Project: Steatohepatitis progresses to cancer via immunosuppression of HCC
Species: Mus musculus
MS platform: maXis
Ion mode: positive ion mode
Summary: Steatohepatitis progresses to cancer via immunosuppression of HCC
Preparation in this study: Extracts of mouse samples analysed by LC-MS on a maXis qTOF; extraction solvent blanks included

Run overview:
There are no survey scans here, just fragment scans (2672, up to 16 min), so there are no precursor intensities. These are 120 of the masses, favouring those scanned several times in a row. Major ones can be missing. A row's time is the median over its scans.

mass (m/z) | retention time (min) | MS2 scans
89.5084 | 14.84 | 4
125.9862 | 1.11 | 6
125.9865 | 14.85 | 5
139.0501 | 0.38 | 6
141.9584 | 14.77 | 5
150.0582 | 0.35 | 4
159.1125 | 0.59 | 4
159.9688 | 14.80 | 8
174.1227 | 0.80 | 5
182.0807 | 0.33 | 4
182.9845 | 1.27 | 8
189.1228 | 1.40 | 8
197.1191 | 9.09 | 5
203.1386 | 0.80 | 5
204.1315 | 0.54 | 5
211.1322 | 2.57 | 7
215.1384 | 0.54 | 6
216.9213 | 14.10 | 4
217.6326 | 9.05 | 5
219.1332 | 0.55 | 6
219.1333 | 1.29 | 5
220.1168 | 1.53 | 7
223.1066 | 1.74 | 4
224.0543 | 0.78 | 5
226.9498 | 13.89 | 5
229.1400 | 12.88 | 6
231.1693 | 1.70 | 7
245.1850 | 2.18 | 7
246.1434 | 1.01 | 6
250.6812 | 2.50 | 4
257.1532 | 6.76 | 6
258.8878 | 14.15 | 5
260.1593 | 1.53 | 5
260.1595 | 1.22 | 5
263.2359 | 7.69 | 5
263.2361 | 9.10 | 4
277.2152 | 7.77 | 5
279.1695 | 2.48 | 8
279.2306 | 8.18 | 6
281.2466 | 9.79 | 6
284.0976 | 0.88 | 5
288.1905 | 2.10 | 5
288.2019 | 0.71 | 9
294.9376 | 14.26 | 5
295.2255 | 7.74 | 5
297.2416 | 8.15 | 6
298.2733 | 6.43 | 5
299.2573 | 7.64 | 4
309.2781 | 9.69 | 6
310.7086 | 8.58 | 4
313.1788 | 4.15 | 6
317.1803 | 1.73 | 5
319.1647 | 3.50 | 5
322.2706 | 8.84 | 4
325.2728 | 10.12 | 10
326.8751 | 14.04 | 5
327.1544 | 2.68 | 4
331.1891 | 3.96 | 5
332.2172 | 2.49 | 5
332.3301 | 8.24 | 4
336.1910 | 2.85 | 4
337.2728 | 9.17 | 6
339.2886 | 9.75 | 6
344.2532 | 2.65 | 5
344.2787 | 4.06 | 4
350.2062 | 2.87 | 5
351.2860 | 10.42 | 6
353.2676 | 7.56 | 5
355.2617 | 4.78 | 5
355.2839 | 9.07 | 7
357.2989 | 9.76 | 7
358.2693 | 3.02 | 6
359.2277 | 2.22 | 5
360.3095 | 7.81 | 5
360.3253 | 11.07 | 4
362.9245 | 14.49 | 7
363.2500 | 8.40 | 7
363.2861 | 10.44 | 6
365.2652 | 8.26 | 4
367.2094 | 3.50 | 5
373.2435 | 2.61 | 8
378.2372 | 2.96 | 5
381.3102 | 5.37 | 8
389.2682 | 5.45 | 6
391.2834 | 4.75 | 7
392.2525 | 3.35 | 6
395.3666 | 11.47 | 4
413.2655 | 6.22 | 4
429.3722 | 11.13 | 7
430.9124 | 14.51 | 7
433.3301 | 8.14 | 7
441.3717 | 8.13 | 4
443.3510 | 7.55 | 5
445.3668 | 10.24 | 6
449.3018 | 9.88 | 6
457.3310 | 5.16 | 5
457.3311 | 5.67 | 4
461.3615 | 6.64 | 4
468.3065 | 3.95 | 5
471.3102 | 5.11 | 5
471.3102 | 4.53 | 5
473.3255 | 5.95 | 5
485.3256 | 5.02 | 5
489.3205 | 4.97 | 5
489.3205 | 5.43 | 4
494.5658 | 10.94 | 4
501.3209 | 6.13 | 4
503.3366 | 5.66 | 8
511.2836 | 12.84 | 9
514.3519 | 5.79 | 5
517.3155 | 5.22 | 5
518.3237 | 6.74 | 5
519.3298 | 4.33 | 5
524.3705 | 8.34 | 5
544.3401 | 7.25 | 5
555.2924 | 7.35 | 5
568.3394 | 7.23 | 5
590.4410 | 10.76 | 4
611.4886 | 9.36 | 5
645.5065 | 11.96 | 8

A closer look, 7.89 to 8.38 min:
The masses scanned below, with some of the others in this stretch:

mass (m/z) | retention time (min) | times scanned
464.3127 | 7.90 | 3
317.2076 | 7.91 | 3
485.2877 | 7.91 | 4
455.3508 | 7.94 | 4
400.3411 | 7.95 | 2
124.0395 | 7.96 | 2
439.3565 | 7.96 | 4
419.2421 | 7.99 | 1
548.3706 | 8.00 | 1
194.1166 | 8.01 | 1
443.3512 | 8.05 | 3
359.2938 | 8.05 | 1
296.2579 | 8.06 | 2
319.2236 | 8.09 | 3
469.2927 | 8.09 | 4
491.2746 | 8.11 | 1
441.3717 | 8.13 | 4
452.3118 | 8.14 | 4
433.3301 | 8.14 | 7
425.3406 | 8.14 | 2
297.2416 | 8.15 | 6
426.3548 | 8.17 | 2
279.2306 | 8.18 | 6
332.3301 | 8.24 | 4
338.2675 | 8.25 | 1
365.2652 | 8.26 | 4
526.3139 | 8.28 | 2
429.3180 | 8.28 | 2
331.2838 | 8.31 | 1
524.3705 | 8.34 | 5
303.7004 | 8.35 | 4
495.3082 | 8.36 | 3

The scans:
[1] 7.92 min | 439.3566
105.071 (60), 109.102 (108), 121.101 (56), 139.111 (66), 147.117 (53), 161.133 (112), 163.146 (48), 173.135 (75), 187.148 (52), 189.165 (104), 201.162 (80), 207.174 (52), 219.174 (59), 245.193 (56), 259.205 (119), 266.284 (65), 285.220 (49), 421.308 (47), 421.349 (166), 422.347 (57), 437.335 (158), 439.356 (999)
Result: The ion is C30H47O2+.

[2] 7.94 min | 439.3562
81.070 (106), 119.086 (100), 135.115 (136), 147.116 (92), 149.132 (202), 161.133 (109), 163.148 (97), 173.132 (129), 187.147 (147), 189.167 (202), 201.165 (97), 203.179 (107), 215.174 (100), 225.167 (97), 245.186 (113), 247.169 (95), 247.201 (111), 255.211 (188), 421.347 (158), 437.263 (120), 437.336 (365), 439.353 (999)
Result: The ion is C30H47O2+.

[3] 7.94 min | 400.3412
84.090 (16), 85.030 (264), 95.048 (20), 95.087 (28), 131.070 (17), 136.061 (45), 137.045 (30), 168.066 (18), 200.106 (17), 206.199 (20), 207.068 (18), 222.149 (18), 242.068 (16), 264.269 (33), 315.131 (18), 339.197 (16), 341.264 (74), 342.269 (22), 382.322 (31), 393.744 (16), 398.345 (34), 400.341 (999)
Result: The ion is C23H46NO4+.

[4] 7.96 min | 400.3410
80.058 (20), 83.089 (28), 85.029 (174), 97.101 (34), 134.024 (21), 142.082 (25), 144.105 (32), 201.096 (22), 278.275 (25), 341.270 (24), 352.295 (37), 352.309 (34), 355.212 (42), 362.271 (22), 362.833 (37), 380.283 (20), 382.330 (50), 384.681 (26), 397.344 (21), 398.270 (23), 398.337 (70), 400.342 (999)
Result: The ion is C23H46NO4+.

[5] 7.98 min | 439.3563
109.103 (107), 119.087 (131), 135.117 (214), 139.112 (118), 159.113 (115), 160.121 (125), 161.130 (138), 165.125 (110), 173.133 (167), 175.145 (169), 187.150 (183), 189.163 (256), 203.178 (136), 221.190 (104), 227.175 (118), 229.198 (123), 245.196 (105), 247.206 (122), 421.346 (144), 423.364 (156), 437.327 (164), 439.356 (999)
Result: The ion is C30H47O2+.

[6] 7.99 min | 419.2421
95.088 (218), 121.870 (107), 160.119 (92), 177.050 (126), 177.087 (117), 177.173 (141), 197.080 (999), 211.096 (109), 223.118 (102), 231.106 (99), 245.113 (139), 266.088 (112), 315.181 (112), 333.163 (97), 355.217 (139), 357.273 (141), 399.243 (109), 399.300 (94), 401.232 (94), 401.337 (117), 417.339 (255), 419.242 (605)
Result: Tentative composition C24H35O6+.

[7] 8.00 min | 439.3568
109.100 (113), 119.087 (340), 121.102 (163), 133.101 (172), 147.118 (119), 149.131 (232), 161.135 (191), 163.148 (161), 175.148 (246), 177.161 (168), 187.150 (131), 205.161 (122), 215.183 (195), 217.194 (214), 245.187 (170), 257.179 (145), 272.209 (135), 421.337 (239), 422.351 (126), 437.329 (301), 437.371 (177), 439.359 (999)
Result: Tentative composition C30H47O2+.

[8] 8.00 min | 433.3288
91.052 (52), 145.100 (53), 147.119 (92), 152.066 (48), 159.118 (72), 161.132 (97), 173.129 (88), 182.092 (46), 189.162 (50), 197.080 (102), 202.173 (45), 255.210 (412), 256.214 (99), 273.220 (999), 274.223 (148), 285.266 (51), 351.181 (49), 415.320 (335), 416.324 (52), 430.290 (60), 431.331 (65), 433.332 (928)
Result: Ion C27H45O4+, likely [M+H]+ of C27H44O4; structure open. This scan alone may not settle the call.
Possible structures for C27H44O4 [M+H]+ (probability): CC1COC(C2(O)OC3CC4C5CCC6CC(O)CCC6(C)C5CCC4(C)C3C2C)C1, p=15%; CC1COC2(OC3CC4C5CCC6CC(O)CCC6(C)C5CCC4(C)C3C2C)C1CO, p=9%; Barbourgenin, CC1C2C(CC3C4CCC5CC(O)CCC5(C)C4CCC32C)OC12CCC(CO)CO2, p=5%; CC1COC2(OC3CC4C5CCC6CC(O)CCC6(C)C5CCC4(C)C3C2C)C(O)C1, p=5%; something else, p=66%
Peaks: 161.132: C12H17+; 197.080: C10H13O4+; 255.210: C19H27+ (C8H18O4 lost); 273.220: C19H29O+ (C8H16O3 lost); 415.320: C27H43O3+ (H2O lost); 433.332: C27H45O4+ (precursor)

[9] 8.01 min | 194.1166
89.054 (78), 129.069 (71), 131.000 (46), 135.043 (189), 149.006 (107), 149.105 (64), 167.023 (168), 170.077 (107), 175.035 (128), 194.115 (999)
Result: Mass differences fit C3H9N to 135.043. No confident formula. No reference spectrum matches.

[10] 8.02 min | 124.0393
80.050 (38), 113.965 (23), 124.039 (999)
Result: Likely nicotinic acid, O=C(O)c1cccnc1 or a close isomer (C6H5NO2, [M+H]+). Likely class: Pyridines and derivatives.
Possible structures for C6H5NO2 [M+H]+ (probability): nicotinic acid, O=C(O)c1cccnc1, p=40%; Isonicotinic acid, O=C(O)c1ccncc1, p=8%; something else, p=52%
Peaks: 80.050: C5H6N+ (CO2 lost); 124.039: C6H6NO2+ (precursor)

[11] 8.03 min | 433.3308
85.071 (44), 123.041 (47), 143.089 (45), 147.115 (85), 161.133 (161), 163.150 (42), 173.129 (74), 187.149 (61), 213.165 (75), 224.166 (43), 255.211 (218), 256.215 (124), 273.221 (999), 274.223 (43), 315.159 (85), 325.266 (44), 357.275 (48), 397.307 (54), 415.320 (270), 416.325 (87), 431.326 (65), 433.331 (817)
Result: Ion C27H45O4+, likely [M+H]+ of C27H44O4; structure open.
Possible structures for C27H44O4 [M+H]+ (probability): CC1COC(C2(O)OC3CC4C5CCC6CC(O)CCC6(C)C5CCC4(C)C3C2C)C1, p=19%; CC1COC2(OC3CC4C5CCC6CC(O)CCC6(C)C5CCC4(C)C3C2C)C1CO, p=11%; Barbourgenin, CC1C2C(CC3C4CCC5CC(O)CCC5(C)C4CCC32C)OC12CCC(CO)CO2, p=6%; CC1COC2(OC3CC4C5CCC6CC(O)CCC6(C)C5CCC4(C)C3C2C)C(O)C1, p=6%; something else, p=58%
Peaks: 161.133: C12H17+; 187.149: C14H19+; 255.211: C19H27+ (C8H18O4 lost); 273.221: C19H29O+ (C8H16O3 lost); 415.320: C27H43O3+ (H2O lost)

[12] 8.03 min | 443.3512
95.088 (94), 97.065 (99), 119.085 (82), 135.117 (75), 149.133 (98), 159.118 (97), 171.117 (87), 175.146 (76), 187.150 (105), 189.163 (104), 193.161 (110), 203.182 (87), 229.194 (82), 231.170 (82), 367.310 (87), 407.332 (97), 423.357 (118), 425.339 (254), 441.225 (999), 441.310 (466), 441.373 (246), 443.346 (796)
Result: Low-mass fragments fit 171.117 C13H15+, 149.133 C11H17+, 135.117 C10H15+, 119.085 C9H11+, 97.065 C6H9O+. No confident formula. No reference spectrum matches.

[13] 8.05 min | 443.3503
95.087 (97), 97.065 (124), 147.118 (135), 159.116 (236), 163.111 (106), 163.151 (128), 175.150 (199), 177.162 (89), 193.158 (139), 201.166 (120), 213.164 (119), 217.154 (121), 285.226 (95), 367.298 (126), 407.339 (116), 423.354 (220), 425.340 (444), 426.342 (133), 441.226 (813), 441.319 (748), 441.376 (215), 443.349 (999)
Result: The ion is C29H47O3+. This scan alone may not settle the call.

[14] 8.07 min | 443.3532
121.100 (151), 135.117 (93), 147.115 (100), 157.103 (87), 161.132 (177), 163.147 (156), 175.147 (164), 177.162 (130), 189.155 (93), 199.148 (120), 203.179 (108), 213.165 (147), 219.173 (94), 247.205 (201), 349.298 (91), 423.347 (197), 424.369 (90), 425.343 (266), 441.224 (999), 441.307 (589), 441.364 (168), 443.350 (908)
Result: Tentative composition C29H47O3+. This scan alone may not settle the call.

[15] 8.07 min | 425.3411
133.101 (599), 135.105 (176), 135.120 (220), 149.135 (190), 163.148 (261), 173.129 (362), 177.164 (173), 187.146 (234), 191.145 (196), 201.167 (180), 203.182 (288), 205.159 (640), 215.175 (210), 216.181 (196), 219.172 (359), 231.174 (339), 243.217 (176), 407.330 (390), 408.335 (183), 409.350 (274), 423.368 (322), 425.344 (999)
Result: Mass differences fit H2O to 407.330. Low-mass fragments fit 163.148 C12H19+, 133.101 C10H13+. No confident formula. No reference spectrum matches.

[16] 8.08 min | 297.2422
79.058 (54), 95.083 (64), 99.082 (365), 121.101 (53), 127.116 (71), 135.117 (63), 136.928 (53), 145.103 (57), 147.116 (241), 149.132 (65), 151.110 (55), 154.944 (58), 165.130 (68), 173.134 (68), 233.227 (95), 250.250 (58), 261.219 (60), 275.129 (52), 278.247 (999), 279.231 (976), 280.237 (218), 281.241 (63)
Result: Ion C18H33O3+, likely [M+H]+ of C18H32O3; structure open.

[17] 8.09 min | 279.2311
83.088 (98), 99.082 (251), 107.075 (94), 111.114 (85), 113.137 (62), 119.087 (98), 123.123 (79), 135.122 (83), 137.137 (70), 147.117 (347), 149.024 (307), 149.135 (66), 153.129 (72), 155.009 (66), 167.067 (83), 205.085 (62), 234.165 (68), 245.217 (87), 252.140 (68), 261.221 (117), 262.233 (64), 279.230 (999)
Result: Appears at about the same time as scan 16, and together they fit one molecule, C18H32O3, as [M+H]+ there and [M+H-H2O]+ here. So this ion is probably C18H31O2+.

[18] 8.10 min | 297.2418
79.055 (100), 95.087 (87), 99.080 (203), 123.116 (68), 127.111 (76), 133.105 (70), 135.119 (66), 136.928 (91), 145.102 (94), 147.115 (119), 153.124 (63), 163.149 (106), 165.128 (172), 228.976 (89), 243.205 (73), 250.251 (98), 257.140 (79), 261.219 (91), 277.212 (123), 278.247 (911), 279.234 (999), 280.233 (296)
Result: The ion is C18H33O3+. This scan alone may not settle the call.

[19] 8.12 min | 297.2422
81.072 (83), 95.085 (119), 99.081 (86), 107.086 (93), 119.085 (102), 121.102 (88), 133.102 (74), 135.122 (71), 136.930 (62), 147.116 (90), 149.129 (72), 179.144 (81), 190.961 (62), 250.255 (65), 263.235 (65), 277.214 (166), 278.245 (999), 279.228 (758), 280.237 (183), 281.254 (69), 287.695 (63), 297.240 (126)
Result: Tentative composition C18H33O3+.

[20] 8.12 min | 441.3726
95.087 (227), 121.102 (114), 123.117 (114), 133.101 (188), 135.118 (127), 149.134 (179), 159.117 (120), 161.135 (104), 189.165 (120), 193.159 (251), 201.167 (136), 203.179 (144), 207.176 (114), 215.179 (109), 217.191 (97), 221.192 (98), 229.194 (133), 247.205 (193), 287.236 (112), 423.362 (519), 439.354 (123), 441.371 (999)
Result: [M+H]+ of C30H48O2; a weak lead is Soyaspongenol C, CC1(C)C=CC2(C)CCC3(C)C(=CCC4C5(C)CCC(O)C(C)(CO)C5CCC43C)C2C1 or something close to it.

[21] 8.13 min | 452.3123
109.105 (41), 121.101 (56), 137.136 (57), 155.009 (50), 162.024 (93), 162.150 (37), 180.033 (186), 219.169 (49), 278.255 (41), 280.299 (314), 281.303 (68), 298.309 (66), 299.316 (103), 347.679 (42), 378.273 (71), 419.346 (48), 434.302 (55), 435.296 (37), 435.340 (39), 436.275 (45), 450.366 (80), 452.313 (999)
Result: Tentative composition C22H47NO6P+. This scan alone may not settle the call.

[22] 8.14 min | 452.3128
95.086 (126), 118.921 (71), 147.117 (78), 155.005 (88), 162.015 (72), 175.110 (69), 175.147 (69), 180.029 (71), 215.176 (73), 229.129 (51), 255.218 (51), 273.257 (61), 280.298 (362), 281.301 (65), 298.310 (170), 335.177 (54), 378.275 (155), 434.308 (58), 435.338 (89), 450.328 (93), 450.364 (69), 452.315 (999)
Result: Tentative composition C22H47NO6P+. This scan alone may not settle the call.

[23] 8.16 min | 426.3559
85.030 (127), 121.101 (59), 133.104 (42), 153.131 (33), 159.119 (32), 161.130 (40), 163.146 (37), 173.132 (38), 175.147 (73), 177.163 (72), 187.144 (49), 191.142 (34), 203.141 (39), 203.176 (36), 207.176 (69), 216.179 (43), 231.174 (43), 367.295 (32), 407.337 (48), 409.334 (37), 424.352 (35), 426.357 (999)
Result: Tentative composition C25H48NO4+.

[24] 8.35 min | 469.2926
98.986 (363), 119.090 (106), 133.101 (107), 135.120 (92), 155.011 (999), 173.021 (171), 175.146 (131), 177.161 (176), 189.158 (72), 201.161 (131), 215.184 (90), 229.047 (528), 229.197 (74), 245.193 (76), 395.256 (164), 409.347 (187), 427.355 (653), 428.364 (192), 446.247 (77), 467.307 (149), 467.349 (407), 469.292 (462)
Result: Tentative composition C22H46O8P+. Much of the strong signal is not assigned to this ion.

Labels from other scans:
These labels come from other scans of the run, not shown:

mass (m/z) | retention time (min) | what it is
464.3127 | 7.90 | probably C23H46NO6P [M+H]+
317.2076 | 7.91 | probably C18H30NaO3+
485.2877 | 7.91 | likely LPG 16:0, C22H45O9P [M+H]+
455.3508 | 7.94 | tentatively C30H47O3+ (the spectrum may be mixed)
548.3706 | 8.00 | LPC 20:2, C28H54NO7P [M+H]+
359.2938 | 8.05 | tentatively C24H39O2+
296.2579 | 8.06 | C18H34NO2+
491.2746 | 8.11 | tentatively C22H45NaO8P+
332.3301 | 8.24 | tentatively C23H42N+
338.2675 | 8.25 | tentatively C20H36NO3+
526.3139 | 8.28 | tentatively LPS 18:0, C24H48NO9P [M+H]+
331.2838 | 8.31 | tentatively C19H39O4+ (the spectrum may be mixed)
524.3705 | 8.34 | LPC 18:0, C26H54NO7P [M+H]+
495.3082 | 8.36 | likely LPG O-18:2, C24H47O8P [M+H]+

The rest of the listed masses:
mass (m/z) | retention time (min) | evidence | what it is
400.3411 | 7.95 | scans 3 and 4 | probably C23H46NO4+
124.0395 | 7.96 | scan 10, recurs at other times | likely nicotinic acid or an isomer, C6H5NO2 [M+H]+ (perhaps background, or a peak's tail)
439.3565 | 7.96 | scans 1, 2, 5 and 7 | probably C30H47O2+
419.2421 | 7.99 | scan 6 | tentatively C24H35O6+
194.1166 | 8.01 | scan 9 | unlabelled
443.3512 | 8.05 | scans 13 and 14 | probably C29H47O3+
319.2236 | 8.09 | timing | probably [M+Na]+ of the molecule that gives 297.2416 (C18H32O3)
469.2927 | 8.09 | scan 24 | tentatively C22H46O8P+ (the spectrum may be mixed)
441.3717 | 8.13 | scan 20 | tentatively Soyaspongenol C or an isomer, C30H48O2 [M+H]+
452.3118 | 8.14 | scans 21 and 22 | tentatively C22H47NO6P+
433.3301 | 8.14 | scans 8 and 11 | probably C27H44O4 [M+H]+
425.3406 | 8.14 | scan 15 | unlabelled
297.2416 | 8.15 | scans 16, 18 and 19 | probably C18H32O3 [M+H]+
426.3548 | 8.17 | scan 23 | tentatively C25H48NO4+
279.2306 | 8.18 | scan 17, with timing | probably [M+H-H2O]+ of the molecule that gives 297.2416 (C18H32O3)
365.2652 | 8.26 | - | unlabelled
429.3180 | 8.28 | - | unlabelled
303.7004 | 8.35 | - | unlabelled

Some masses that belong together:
- At 8.15 min, 3 masses probably come from one molecule, C18H32O3: 297.2416 [M+H]+, 319.2236 [M+Na]+ and 279.2306 [M+H-H2O]+.